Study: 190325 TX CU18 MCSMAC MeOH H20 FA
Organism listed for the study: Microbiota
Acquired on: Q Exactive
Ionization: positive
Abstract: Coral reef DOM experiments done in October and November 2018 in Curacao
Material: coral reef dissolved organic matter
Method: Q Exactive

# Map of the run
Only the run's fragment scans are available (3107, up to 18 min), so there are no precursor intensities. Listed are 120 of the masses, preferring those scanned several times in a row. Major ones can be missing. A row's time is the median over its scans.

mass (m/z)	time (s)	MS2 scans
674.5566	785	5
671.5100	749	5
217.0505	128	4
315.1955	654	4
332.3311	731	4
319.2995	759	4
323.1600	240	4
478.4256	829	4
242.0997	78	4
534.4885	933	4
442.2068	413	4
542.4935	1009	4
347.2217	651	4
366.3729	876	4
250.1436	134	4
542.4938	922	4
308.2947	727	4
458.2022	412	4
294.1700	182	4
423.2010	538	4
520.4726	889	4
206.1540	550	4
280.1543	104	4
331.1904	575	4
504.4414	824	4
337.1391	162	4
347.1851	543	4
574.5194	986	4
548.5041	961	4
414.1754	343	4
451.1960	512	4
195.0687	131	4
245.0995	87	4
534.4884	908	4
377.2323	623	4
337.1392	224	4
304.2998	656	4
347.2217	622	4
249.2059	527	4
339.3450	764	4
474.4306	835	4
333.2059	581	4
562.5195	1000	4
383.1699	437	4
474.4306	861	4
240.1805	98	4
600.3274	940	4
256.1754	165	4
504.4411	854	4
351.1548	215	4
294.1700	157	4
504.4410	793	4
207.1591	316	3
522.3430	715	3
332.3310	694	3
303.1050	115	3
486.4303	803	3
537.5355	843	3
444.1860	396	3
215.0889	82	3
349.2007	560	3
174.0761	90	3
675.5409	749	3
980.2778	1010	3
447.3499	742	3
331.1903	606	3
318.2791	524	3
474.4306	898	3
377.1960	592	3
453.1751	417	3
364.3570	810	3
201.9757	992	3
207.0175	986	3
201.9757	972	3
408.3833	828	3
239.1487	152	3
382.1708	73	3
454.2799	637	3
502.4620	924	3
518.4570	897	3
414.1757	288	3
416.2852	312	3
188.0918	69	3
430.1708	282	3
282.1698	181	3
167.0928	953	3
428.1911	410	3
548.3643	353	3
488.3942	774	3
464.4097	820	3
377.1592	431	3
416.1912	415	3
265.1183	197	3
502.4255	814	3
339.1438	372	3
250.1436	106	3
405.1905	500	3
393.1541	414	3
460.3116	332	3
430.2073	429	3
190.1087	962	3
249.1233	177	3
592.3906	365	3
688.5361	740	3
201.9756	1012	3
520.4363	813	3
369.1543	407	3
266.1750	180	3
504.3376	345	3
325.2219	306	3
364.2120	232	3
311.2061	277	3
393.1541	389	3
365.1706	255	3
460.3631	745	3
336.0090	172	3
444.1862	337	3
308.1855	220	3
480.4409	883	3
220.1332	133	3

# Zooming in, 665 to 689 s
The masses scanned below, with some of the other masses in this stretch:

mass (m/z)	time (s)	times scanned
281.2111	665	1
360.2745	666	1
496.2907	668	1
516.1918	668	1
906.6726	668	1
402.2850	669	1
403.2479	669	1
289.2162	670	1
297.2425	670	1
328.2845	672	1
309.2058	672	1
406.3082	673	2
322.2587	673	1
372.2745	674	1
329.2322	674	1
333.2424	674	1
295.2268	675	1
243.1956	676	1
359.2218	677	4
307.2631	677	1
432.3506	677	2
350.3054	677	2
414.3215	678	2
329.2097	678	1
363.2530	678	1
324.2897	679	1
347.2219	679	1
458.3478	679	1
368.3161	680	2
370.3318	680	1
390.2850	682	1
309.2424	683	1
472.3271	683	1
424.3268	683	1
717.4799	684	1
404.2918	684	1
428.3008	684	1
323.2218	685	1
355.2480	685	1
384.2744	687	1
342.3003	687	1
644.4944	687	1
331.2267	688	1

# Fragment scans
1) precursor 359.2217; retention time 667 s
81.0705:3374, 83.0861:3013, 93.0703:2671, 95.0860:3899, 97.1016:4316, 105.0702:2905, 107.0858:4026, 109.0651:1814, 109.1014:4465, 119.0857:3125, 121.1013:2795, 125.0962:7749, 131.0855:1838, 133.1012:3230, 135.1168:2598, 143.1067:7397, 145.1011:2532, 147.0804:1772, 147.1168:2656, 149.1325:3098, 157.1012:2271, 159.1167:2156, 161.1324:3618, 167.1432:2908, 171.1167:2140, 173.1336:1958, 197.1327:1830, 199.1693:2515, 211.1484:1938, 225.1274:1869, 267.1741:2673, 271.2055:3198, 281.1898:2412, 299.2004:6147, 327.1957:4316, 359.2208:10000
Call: Composition C22H31O4+; not identified further. Confidence 0.99.
Fragment ions:
- 81.0705 C6H9+
- 83.0861 C6H11+
- 93.0703 C7H9+
- 95.0860 C7H11+
- 97.1016 C7H13+
- 105.0702 C8H9+
- 107.0858 C8H11+
- 109.0651 C7H9O+
- 109.1014 C8H13+
- 119.0857 C9H11+
- 121.1013 C9H13+
- 125.0962 C8H13O+
- 131.0855 C10H11+
- 133.1012 C10H13+
- 135.1168 C10H15+
- 143.1067 C8H15O2+
- 145.1011 C11H13+
- 147.0804 C10H11O+
- 147.1168 C11H15+
- 149.1325 C11H17+
- 157.1012 C12H13+
- 159.1167 C12H15+
- 161.1324 C12H17+
- 167.1432 C11H19O+
- 171.1167 C13H15+
- 173.1336 C13H17+
- 197.1327 C15H17+
- 199.1693 C12H23O2+
- 211.1484 C16H19+
- 225.1274 C16H17O+
- 267.1741 C19H23O+
- 271.2055 C19H27O+
- 281.1898 C20H25O+
- 299.2004 C20H27O2+
- 327.1957 C21H27O3+
- 359.2208 C22H31O4+ (precursor)

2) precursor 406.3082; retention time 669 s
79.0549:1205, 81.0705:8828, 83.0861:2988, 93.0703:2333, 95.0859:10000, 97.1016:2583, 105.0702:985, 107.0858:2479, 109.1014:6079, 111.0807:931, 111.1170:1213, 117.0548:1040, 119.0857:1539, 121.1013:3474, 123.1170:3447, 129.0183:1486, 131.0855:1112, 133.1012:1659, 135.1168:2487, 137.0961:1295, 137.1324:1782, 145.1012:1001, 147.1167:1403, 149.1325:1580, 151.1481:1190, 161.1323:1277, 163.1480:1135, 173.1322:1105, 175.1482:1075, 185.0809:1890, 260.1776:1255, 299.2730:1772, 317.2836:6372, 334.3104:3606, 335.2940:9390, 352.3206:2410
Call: Low-mass fragments fit 163.1480 C12H19+, 151.1481 C11H19+, 149.1325 C11H17+, 147.1167 C11H15+, 145.1012 C11H13+, 137.1324 C10H17+, 137.0961 C9H13O+, 135.1168 C10H15+, 133.1012 C10H13+, 131.0855 C10H11+, 129.0183 C5H5O4+, 123.1170 C9H15+, 121.1013 C9H13+, 119.0857 C9H11+, 117.0548 C5H9O3+, 111.1170 C8H15+, 111.0807 C7H11O+, 109.1014 C8H13+, 107.0858 C8H11+, 105.0702 C8H9+, 97.1016 C7H13+, 95.0859 C7H11+, 93.0703 C7H9+, 83.0861 C6H11+, 81.0705 C6H9+, 79.0549 C6H7+.

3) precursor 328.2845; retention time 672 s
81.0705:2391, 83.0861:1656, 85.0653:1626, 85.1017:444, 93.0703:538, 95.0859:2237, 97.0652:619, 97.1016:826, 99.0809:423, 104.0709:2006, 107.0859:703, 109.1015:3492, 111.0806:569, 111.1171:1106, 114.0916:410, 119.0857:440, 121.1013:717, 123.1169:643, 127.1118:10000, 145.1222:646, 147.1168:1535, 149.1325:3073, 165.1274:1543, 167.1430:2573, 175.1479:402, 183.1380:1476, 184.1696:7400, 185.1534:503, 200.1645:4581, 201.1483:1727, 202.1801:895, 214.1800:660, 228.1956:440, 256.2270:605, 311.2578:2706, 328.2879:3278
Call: Composition C19H38NO3+; not identified further. Confidence 1.00.
Fragment ions:
- 81.0705 C6H9+
- 83.0861 C6H11+
- 85.0653 C5H9O+
- 85.1017 C6H13+
- 93.0703 C7H9+
- 95.0859 C7H11+
- 97.0652 C6H9O+
- 97.1016 C7H13+
- 99.0809 C6H11O+
- 107.0859 C8H11+
- 109.1015 C8H13+
- 111.0806 C7H11O+
- 111.1171 C8H15+
- 119.0857 C9H11+
- 121.1013 C9H13+
- 123.1169 C9H15+
- 127.1118 C8H15O+
- 145.1222 C8H17O2+
- 147.1168 C11H15+
- 149.1325 C11H17+
- 165.1274 C11H17O+
- 167.1430 C11H19O+
- 175.1479 C13H19+
- 183.1380 C11H19O2+
- 184.1696 C11H22NO+
- 185.1534 C11H21O2+
- 200.1645 C11H22NO2+
- 201.1483 C11H21O3+
- 202.1801 C11H24NO2+
- 214.1800 C12H24NO2+
- 228.1956 C13H26NO2+
- 256.2270 C15H30NO2+
- 328.2879 C19H38NO3+ (precursor)

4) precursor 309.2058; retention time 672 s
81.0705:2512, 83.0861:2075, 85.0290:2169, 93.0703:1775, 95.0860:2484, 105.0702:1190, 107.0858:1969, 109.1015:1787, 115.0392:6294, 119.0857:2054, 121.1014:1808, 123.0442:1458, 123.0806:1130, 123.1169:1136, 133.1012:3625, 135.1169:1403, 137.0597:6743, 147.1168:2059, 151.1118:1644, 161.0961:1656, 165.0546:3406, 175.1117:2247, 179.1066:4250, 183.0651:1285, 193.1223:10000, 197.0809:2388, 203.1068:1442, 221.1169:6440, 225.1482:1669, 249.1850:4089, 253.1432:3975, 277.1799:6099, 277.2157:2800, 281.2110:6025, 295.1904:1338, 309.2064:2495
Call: Composition C18H29O4+; not identified further. Confidence 1.00.
Fragment ions:
- 81.0705 C6H9+
- 83.0861 C6H11+
- 85.0290 C4H5O2+
- 93.0703 C7H9+
- 95.0860 C7H11+
- 105.0702 C8H9+
- 107.0858 C8H11+
- 109.1015 C8H13+
- 115.0392 C5H7O3+
- 119.0857 C9H11+
- 121.1014 C9H13+
- 123.0442 C7H7O2+
- 123.0806 C8H11O+
- 123.1169 C9H15+
- 133.1012 C10H13+
- 135.1169 C10H15+
- 137.0597 C8H9O2+
- 147.1168 C11H15+
- 151.1118 C10H15O+
- 161.0961 C11H13O+
- 165.0546 C9H9O3+
- 175.1117 C12H15O+
- 179.1066 C11H15O2+
- 183.0651 C9H11O4+
- 193.1223 C12H17O2+
- 197.0809 C10H13O4+
- 221.1169 C13H17O3+
- 225.1482 C13H21O3+
- 249.1850 C16H25O2+
- 253.1432 C14H21O4+
- 277.1799 C17H25O3+
- 281.2110 C17H29O3+
- 295.1904 C17H27O4+
- 309.2064 C18H29O4+ (precursor)

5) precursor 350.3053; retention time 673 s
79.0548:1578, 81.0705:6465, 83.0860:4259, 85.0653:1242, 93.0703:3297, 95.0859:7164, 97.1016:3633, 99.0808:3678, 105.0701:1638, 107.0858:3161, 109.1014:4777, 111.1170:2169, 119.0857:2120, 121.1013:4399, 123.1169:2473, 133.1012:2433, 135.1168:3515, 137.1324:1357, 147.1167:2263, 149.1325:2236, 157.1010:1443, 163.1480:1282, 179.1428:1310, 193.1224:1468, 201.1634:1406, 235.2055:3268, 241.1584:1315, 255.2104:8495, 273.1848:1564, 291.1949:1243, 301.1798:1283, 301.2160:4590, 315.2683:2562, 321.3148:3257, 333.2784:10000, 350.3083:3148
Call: Composition C22H40NO2+; not identified further. Confidence 0.99.
Fragment ions:
- 79.0548 C6H7+
- 81.0705 C6H9+
- 83.0860 C6H11+
- 85.0653 C5H9O+
- 93.0703 C7H9+
- 95.0859 C7H11+
- 97.1016 C7H13+
- 99.0808 C6H11O+
- 105.0701 C8H9+
- 107.0858 C8H11+
- 109.1014 C8H13+
- 111.1170 C8H15+
- 119.0857 C9H11+
- 121.1013 C9H13+
- 123.1169 C9H15+
- 133.1012 C10H13+
- 135.1168 C10H15+
- 137.1324 C10H17+
- 147.1167 C11H15+
- 149.1325 C11H17+
- 157.1010 C12H13+
- 163.1480 C12H19+
- 179.1428 C12H19O+
- 193.1224 C12H17O2+
- 235.2055 C16H27O+
- 255.2104 C19H27+
- 315.2683 C22H35O+
- 350.3083 C22H40NO2+ (precursor)

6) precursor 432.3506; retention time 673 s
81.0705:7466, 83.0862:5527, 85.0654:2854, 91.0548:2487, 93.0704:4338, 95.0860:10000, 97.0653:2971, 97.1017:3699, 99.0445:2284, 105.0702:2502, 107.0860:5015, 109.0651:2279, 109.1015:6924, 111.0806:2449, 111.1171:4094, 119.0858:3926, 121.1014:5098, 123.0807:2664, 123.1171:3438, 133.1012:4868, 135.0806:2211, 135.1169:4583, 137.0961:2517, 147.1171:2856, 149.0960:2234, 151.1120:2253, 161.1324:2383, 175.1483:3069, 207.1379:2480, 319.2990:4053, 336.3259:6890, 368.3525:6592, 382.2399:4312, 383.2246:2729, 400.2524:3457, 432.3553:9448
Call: Ranked ion formulas (unconfirmed): C24H50NO3S+ 0.49. Low-mass fragments fit 161.1324 C12H17+, 151.1120 C10H15O+, 149.0960 C10H13O+, 147.1171 C11H15+, 137.0961 C9H13O+, 135.1169 C10H15+, 135.0806 C9H11O+, 133.1012 C10H13+, 123.1171 C9H15+, 123.0807 C8H11O+, 121.1014 C9H13+, 119.0858 C9H11+, 111.1171 C8H15+, 111.0806 C7H11O+, 109.1015 C8H13+, 109.0651 C7H9O+, 107.0860 C8H11+, 105.0702 C8H9+, 99.0445 C5H7O2+, 97.1017 C7H13+, 97.0653 C6H9O+, 95.0860 C7H11+, 93.0704 C7H9+, 91.0548 C7H7+, 85.0654 C5H9O+, 83.0862 C6H11+, 81.0705 C6H9+. Possible markers: 91.0548 (benzyl or tropylium).

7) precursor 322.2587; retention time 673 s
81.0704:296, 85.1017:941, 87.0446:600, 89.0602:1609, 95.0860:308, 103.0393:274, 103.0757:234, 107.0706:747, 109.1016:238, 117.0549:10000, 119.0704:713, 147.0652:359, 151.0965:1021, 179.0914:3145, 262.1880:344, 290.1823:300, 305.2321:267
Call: C16H36NO5+; most likely C16H32O5 as [M+NH4]+. No structure assigned. Confidence 0.98.
Fragment ions:
- 85.1017 C6H13+
- 87.0446 C4H7O2+
- 89.0602 C4H9O2+
- 107.0706 C4H11O3+
- 117.0549 C5H9O3+
- 119.0704 C5H11O3+
- 151.0965 C6H15O4+
- 179.0914 C7H15O5+

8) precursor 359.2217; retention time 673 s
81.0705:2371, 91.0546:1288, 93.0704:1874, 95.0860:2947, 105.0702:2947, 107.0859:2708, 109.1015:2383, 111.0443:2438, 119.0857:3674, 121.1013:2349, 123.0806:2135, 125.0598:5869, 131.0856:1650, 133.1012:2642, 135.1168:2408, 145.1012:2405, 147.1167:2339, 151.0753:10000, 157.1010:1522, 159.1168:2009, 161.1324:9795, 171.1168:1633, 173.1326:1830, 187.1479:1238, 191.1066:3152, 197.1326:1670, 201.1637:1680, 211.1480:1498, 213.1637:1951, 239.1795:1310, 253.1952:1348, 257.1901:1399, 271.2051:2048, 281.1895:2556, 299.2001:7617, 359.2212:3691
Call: Composition C22H31O4+; not identified further. Confidence 1.00.
Fragment ions:
- 81.0705 C6H9+
- 91.0546 C7H7+
- 93.0704 C7H9+
- 95.0860 C7H11+
- 105.0702 C8H9+
- 107.0859 C8H11+
- 109.1015 C8H13+
- 111.0443 C6H7O2+
- 119.0857 C9H11+
- 121.1013 C9H13+
- 123.0806 C8H11O+
- 125.0598 C7H9O2+
- 131.0856 C10H11+
- 133.1012 C10H13+
- 135.1168 C10H15+
- 145.1012 C11H13+
- 147.1167 C11H15+
- 151.0753 C9H11O2+
- 157.1010 C12H13+
- 159.1168 C12H15+
- 161.1324 C12H17+
- 171.1168 C13H15+
- 173.1326 C13H17+
- 187.1479 C14H19+
- 191.1066 C12H15O2+
- 197.1326 C15H17+
- 201.1637 C15H21+
- 211.1480 C16H19+
- 213.1637 C16H21+
- 239.1795 C18H23+
- 253.1952 C19H25+
- 257.1901 C18H25O+
- 359.2212 C22H31O4+ (precursor)

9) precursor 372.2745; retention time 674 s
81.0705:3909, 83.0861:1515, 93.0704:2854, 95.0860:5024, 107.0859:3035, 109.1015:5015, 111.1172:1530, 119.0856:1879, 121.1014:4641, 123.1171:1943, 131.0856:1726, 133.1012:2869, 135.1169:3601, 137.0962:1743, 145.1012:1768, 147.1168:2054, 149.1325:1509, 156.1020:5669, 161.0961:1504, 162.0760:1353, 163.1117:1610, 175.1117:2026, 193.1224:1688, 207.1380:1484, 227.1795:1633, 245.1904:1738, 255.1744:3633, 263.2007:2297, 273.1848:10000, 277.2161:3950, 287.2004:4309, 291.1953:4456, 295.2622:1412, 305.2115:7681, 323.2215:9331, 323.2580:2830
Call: Composition C20H38NO5+; not identified further. Confidence 1.00.
Fragment ions:
- 81.0705 C6H9+
- 83.0861 C6H11+
- 93.0704 C7H9+
- 95.0860 C7H11+
- 107.0859 C8H11+
- 109.1015 C8H13+
- 111.1172 C8H15+
- 119.0856 C9H11+
- 121.1014 C9H13+
- 123.1171 C9H15+
- 131.0856 C10H11+
- 133.1012 C10H13+
- 135.1169 C10H15+
- 137.0962 C9H13O+
- 145.1012 C11H13+
- 147.1168 C11H15+
- 149.1325 C11H17+
- 156.1020 C8H14NO2+
- 161.0961 C11H13O+
- 162.0760 C6H12NO4+
- 163.1117 C11H15O+
- 175.1117 C12H15O+
- 193.1224 C12H17O2+
- 227.1795 C17H23+
- 245.1904 C17H25O+
- 255.1744 C18H23O+
- 263.2007 C17H27O2+
- 273.1848 C18H25O2+
- 277.2161 C18H29O2+
- 287.2004 C19H27O2+
- 291.1953 C18H27O3+
- 305.2115 C19H29O3+
- 323.2215 C19H31O4+

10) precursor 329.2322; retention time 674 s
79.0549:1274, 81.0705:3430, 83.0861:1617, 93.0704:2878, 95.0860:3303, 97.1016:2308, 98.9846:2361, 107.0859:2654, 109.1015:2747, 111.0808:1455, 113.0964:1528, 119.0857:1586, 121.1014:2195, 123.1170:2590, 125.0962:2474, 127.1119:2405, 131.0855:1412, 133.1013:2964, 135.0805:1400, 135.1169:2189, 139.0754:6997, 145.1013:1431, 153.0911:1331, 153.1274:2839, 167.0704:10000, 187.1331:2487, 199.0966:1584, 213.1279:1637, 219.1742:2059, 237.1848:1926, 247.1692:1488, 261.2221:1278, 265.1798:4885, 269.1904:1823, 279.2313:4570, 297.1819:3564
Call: Ion formula probably C18H33O5+. Confidence 0.80.
Fragment ions:
- 79.0549 C6H7+
- 81.0705 C6H9+
- 83.0861 C6H11+
- 93.0704 C7H9+
- 95.0860 C7H11+
- 97.1016 C7H13+
- 107.0859 C8H11+
- 109.1015 C8H13+
- 111.0808 C7H11O+
- 113.0964 C7H13O+
- 119.0857 C9H11+
- 121.1014 C9H13+
- 123.1170 C9H15+
- 125.0962 C8H13O+
- 127.1119 C8H15O+
- 131.0855 C10H11+
- 133.1013 C10H13+
- 135.0805 C9H11O+
- 135.1169 C10H15+
- 139.0754 C8H11O2+
- 145.1013 C11H13+
- 153.0911 C9H13O2+
- 153.1274 C10H17O+
- 167.0704 C9H11O3+
- 187.1331 C10H19O3+
- 199.0966 C10H15O4+
- 213.1279 C15H17O+
- 219.1742 C15H23O+
- 237.1848 C15H25O2+
- 247.1692 C16H23O2+
- 265.1798 C16H25O3+

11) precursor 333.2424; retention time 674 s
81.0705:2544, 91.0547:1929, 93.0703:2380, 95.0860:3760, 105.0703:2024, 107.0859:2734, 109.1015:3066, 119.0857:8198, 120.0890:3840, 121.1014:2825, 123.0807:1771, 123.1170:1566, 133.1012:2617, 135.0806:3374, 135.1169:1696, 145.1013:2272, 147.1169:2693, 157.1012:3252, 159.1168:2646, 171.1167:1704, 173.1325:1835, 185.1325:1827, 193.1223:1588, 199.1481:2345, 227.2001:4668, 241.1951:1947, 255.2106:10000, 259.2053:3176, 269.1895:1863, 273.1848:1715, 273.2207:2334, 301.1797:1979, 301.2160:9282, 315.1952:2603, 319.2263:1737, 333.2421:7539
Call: Composition C21H33O3+; not identified further. Confidence 0.99.
Fragment ions:
- 81.0705 C6H9+
- 91.0547 C7H7+
- 93.0703 C7H9+
- 95.0860 C7H11+
- 105.0703 C8H9+
- 107.0859 C8H11+
- 109.1015 C8H13+
- 119.0857 C9H11+
- 121.1014 C9H13+
- 123.0807 C8H11O+
- 123.1170 C9H15+
- 133.1012 C10H13+
- 135.0806 C9H11O+
- 135.1169 C10H15+
- 145.1013 C11H13+
- 147.1169 C11H15+
- 157.1012 C12H13+
- 159.1168 C12H15+
- 171.1167 C13H15+
- 173.1325 C13H17+
- 185.1325 C14H17+
- 193.1223 C12H17O2+
- 199.1481 C15H19+
- 227.2001 C14H27O2+
- 241.1951 C18H25+
- 255.2106 C19H27+
- 259.2053 C18H27O+
- 273.1848 C18H25O2+
- 301.2160 C20H29O2+
- 333.2421 C21H33O3+ (precursor)

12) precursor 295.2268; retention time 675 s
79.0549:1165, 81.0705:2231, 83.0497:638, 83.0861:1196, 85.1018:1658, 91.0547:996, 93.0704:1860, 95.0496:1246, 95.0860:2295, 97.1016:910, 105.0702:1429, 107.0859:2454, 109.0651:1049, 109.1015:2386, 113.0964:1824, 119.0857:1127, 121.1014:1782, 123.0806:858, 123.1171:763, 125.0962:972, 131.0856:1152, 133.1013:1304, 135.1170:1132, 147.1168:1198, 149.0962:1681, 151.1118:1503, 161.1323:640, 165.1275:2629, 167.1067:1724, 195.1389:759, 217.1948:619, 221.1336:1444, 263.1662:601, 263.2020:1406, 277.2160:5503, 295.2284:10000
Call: Composition C18H31O3+; not identified further. Confidence 1.00.
Fragment ions:
- 79.0549 C6H7+
- 81.0705 C6H9+
- 83.0497 C5H7O+
- 83.0861 C6H11+
- 85.1018 C6H13+
- 91.0547 C7H7+
- 93.0704 C7H9+
- 95.0496 C6H7O+
- 95.0860 C7H11+
- 97.1016 C7H13+
- 105.0702 C8H9+
- 107.0859 C8H11+
- 109.0651 C7H9O+
- 109.1015 C8H13+
- 113.0964 C7H13O+
- 119.0857 C9H11+
- 121.1014 C9H13+
- 123.0806 C8H11O+
- 123.1171 C9H15+
- 125.0962 C8H13O+
- 131.0856 C10H11+
- 133.1013 C10H13+
- 135.1170 C10H15+
- 147.1168 C11H15+
- 149.0962 C10H13O+
- 151.1118 C10H15O+
- 161.1323 C12H17+
- 165.1275 C11H17O+
- 167.1067 C10H15O2+
- 195.1389 C12H19O2+
- 217.1948 C16H25+
- 263.2020 C17H27O2+
- 277.2160 C18H29O2+
- 295.2284 C18H31O3+ (precursor)

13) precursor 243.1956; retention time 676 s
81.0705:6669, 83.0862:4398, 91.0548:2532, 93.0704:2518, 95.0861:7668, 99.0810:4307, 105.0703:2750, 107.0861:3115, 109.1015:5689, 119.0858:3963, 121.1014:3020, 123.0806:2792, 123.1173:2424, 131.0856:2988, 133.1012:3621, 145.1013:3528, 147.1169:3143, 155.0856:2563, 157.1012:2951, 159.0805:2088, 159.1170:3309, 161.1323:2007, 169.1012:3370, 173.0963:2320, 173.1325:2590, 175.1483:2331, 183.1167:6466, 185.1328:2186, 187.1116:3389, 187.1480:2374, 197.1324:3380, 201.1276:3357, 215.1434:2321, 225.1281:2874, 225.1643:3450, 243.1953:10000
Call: Ion formula probably C14H27O3+. Confidence 0.78.
Fragment ions:
- 81.0705 C6H9+
- 83.0862 C6H11+
- 91.0548 C7H7+
- 93.0704 C7H9+
- 95.0861 C7H11+
- 99.0810 C6H11O+
- 105.0703 C8H9+
- 107.0861 C8H11+
- 109.1015 C8H13+
- 119.0858 C9H11+
- 121.1014 C9H13+
- 123.0806 C8H11O+
- 123.1173 C9H15+
- 131.0856 C10H11+
- 133.1012 C10H13+
- 145.1013 C11H13+
- 147.1169 C11H15+
- 159.1170 C12H15+
- 161.1323 C12H17+
- 173.1325 C13H17+
- 175.1483 C13H19+
- 243.1953 C14H27O3+ (precursor)

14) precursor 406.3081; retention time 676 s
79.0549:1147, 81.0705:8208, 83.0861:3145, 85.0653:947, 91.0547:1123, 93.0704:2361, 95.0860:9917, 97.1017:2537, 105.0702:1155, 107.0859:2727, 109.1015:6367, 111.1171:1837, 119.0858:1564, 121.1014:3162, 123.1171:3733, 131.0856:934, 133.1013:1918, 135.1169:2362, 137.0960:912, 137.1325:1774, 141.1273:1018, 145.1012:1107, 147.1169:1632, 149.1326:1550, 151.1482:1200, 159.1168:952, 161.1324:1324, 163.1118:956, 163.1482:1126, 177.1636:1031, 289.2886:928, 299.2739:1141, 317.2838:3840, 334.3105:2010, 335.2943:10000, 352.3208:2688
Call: Low-mass fragments fit 163.1482 C12H19+, 163.1118 C11H15O+, 161.1324 C12H17+, 159.1168 C12H15+, 151.1482 C11H19+, 149.1326 C11H17+, 147.1169 C11H15+, 145.1012 C11H13+, 141.1273 C9H17O+, 137.1325 C10H17+, 137.0960 C9H13O+, 135.1169 C10H15+, 133.1013 C10H13+, 131.0856 C10H11+, 123.1171 C9H15+, 121.1014 C9H13+, 119.0858 C9H11+, 111.1171 C8H15+, 109.1015 C8H13+, 107.0859 C8H11+, 105.0702 C8H9+, 97.1017 C7H13+, 95.0860 C7H11+, 93.0704 C7H9+, 91.0547 C7H7+, 85.0653 C5H9O+, 83.0861 C6H11+, 81.0705 C6H9+, 79.0549 C6H7+.

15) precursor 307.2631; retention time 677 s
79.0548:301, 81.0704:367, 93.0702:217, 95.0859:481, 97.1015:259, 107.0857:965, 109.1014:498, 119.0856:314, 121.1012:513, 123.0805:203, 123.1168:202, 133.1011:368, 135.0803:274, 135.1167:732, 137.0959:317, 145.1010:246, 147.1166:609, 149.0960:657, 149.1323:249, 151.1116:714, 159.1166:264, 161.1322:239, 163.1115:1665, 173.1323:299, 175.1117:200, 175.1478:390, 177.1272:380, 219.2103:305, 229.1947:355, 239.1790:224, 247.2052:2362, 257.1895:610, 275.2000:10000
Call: Composition C20H35O2+; not identified further. Much of the strong signal is not assigned to this ion.

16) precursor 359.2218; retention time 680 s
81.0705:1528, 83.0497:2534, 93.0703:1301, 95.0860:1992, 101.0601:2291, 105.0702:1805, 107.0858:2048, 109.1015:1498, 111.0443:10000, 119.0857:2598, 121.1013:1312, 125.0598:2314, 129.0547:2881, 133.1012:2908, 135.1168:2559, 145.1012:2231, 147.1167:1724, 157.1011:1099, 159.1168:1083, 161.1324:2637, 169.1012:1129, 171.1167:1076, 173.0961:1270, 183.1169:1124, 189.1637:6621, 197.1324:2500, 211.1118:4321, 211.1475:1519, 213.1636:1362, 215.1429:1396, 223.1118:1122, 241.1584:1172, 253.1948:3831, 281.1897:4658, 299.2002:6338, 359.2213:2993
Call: Composition C22H31O4+; not identified further. Confidence 1.00.
Fragment ions:
- 81.0705 C6H9+
- 83.0497 C5H7O+
- 93.0703 C7H9+
- 95.0860 C7H11+
- 101.0601 C5H9O2+
- 105.0702 C8H9+
- 107.0858 C8H11+
- 109.1015 C8H13+
- 111.0443 C6H7O2+
- 119.0857 C9H11+
- 121.1013 C9H13+
- 125.0598 C7H9O2+
- 129.0547 C6H9O3+
- 133.1012 C10H13+
- 135.1168 C10H15+
- 145.1012 C11H13+
- 147.1167 C11H15+
- 157.1011 C12H13+
- 159.1168 C12H15+
- 161.1324 C12H17+
- 169.1012 C13H13+
- 171.1167 C13H15+
- 173.0961 C12H13O+
- 183.1169 C14H15+
- 189.1637 C14H21+
- 197.1324 C15H17+
- 211.1118 C15H15O+
- 213.1636 C16H21+
- 215.1429 C15H19O+
- 241.1584 C17H21O+
- 253.1948 C19H25+
- 281.1897 C20H25O+
- 359.2213 C22H31O4+ (precursor)

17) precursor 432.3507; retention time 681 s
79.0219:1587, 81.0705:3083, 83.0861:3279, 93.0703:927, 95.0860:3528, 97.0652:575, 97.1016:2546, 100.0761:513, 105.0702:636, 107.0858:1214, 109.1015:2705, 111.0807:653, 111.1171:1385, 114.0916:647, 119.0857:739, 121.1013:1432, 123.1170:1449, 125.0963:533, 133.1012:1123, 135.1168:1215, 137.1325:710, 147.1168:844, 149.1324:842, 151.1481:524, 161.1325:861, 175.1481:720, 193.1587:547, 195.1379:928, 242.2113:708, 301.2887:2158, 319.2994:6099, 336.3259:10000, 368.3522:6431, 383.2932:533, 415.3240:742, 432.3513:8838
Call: Ion formula probably C24H50NO3S+. Confidence 0.76.
Fragment ions:
- 79.0219 C2H7OS+
- 81.0705 C6H9+
- 83.0861 C6H11+
- 93.0703 C7H9+
- 95.0860 C7H11+
- 97.0652 C6H9O+
- 97.1016 C7H13+
- 100.0761 C5H10NO+
- 105.0702 C8H9+
- 107.0858 C8H11+
- 109.1015 C8H13+
- 111.0807 C7H11O+
- 111.1171 C8H15+
- 114.0916 C6H12NO+
- 119.0857 C9H11+
- 121.1013 C9H13+
- 123.1170 C9H15+
- 125.0963 C8H13O+
- 133.1012 C10H13+
- 135.1168 C10H15+
- 137.1325 C10H17+
- 147.1168 C11H15+
- 149.1324 C11H17+
- 151.1481 C11H19+
- 161.1325 C12H17+
- 175.1481 C13H19+
- 193.1587 C13H21O+
- 195.1379 C12H19O2+
- 242.2113 C14H28NO2+
- 319.2994 C22H39O+
- 336.3259 C22H42NO+
- 368.3522 C23H46NO2+
- 415.3240 C24H47O3S+
- 432.3513 C24H50NO3S+ (precursor)

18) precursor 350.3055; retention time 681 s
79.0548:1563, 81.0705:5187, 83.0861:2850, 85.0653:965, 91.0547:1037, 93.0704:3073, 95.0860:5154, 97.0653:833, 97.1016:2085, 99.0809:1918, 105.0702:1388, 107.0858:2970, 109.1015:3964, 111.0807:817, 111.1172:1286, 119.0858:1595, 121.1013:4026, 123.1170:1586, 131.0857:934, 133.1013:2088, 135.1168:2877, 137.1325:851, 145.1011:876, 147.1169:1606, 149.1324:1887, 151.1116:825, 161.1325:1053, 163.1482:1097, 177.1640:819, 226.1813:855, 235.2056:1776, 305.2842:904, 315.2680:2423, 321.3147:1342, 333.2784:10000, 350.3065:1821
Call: Composition C22H40NO2+; not identified further. Confidence 1.00.
Fragment ions:
- 79.0548 C6H7+
- 81.0705 C6H9+
- 83.0861 C6H11+
- 85.0653 C5H9O+
- 91.0547 C7H7+
- 93.0704 C7H9+
- 95.0860 C7H11+
- 97.0653 C6H9O+
- 97.1016 C7H13+
- 99.0809 C6H11O+
- 105.0702 C8H9+
- 107.0858 C8H11+
- 109.1015 C8H13+
- 111.0807 C7H11O+
- 111.1172 C8H15+
- 119.0858 C9H11+
- 121.1013 C9H13+
- 123.1170 C9H15+
- 131.0857 C10H11+
- 133.1013 C10H13+
- 135.1168 C10H15+
- 137.1325 C10H17+
- 145.1011 C11H13+
- 147.1169 C11H15+
- 149.1324 C11H17+
- 151.1116 C10H15O+
- 161.1325 C12H17+
- 163.1482 C12H19+
- 177.1640 C13H21+
- 226.1813 C13H24NO2+
- 235.2056 C16H27O+
- 305.2842 C21H37O+
- 350.3065 C22H40NO2+ (precursor)

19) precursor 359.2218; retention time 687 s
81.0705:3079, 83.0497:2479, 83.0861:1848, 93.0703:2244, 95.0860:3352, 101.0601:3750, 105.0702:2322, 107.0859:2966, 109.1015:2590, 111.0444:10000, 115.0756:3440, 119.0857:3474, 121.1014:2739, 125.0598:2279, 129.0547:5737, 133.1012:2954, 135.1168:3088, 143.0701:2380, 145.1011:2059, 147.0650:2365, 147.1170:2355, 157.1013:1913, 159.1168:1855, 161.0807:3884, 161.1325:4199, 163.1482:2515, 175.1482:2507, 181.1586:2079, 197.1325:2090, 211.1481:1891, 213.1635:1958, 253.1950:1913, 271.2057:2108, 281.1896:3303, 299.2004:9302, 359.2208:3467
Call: Composition C22H31O4+; not identified further. Confidence 1.00.
Fragment ions:
- 81.0705 C6H9+
- 83.0497 C5H7O+
- 83.0861 C6H11+
- 93.0703 C7H9+
- 95.0860 C7H11+
- 101.0601 C5H9O2+
- 105.0702 C8H9+
- 107.0859 C8H11+
- 109.1015 C8H13+
- 111.0444 C6H7O2+
- 115.0756 C6H11O2+
- 119.0857 C9H11+
- 121.1014 C9H13+
- 125.0598 C7H9O2+
- 129.0547 C6H9O3+
- 133.1012 C10H13+
- 135.1168 C10H15+
- 143.0701 C7H11O3+
- 145.1011 C11H13+
- 147.0650 C6H11O4+
- 147.1170 C11H15+
- 157.1013 C12H13+
- 159.1168 C12H15+
- 161.0807 C7H13O4+
- 161.1325 C12H17+
- 163.1482 C12H19+
- 175.1482 C13H19+
- 181.1586 C12H21O+
- 197.1325 C15H17+
- 211.1481 C16H19+
- 213.1635 C16H21+
- 253.1950 C19H25+
- 271.2057 C19H27O+
- 299.2004 C20H27O2+
- 359.2208 C22H31O4+ (precursor)

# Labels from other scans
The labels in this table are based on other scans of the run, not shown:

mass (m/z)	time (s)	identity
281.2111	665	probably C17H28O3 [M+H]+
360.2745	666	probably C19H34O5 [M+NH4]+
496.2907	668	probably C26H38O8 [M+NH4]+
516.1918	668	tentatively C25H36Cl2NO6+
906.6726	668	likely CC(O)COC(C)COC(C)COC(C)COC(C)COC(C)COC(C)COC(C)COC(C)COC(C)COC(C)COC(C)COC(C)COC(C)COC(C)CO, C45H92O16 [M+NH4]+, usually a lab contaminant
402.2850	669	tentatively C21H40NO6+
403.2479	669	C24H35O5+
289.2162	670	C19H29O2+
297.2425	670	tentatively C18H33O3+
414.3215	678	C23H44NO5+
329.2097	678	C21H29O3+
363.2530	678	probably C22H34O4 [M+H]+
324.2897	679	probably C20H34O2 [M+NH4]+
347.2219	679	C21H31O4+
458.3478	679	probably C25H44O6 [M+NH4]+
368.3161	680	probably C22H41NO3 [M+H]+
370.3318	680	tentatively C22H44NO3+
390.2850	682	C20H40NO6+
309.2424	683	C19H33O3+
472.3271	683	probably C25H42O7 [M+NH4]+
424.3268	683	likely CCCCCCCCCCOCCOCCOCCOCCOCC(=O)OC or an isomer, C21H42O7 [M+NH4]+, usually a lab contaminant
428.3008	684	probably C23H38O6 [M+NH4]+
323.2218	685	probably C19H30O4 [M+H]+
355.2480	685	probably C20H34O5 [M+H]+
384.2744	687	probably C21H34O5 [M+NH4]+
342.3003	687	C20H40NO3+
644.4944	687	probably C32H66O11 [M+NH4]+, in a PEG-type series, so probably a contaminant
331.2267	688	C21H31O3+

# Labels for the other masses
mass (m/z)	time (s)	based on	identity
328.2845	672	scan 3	C19H38NO3+
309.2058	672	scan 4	C18H29O4+
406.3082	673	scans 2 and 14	unlabelled
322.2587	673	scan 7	probably C16H32O5 [M+NH4]+
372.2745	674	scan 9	C20H38NO5+
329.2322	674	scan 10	tentatively C18H33O5+
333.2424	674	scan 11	C21H33O3+
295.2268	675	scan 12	C18H31O3+
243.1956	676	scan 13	tentatively C14H27O3+
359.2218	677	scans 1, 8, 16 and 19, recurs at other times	C22H31O4+ (perhaps background, or a peak's tail)
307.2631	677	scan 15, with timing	probably [M+H]+ of the molecule that gives 324.2897 (C20H34O2)
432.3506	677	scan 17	tentatively C24H50NO3S+
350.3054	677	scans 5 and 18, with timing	probably [M+H-H2O]+ of the molecule that gives 368.3161 (C22H41NO3)
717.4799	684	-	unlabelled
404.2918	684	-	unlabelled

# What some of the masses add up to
- At 679 s, 2 masses probably come from one molecule, C20H34O2: 324.2897 [M+NH4]+ and 307.2631 [M+H]+.
- At 680 s, 2 masses probably come from one molecule, C22H41NO3: 368.3161 [M+H]+ and 350.3054 [M+H-H2O]+.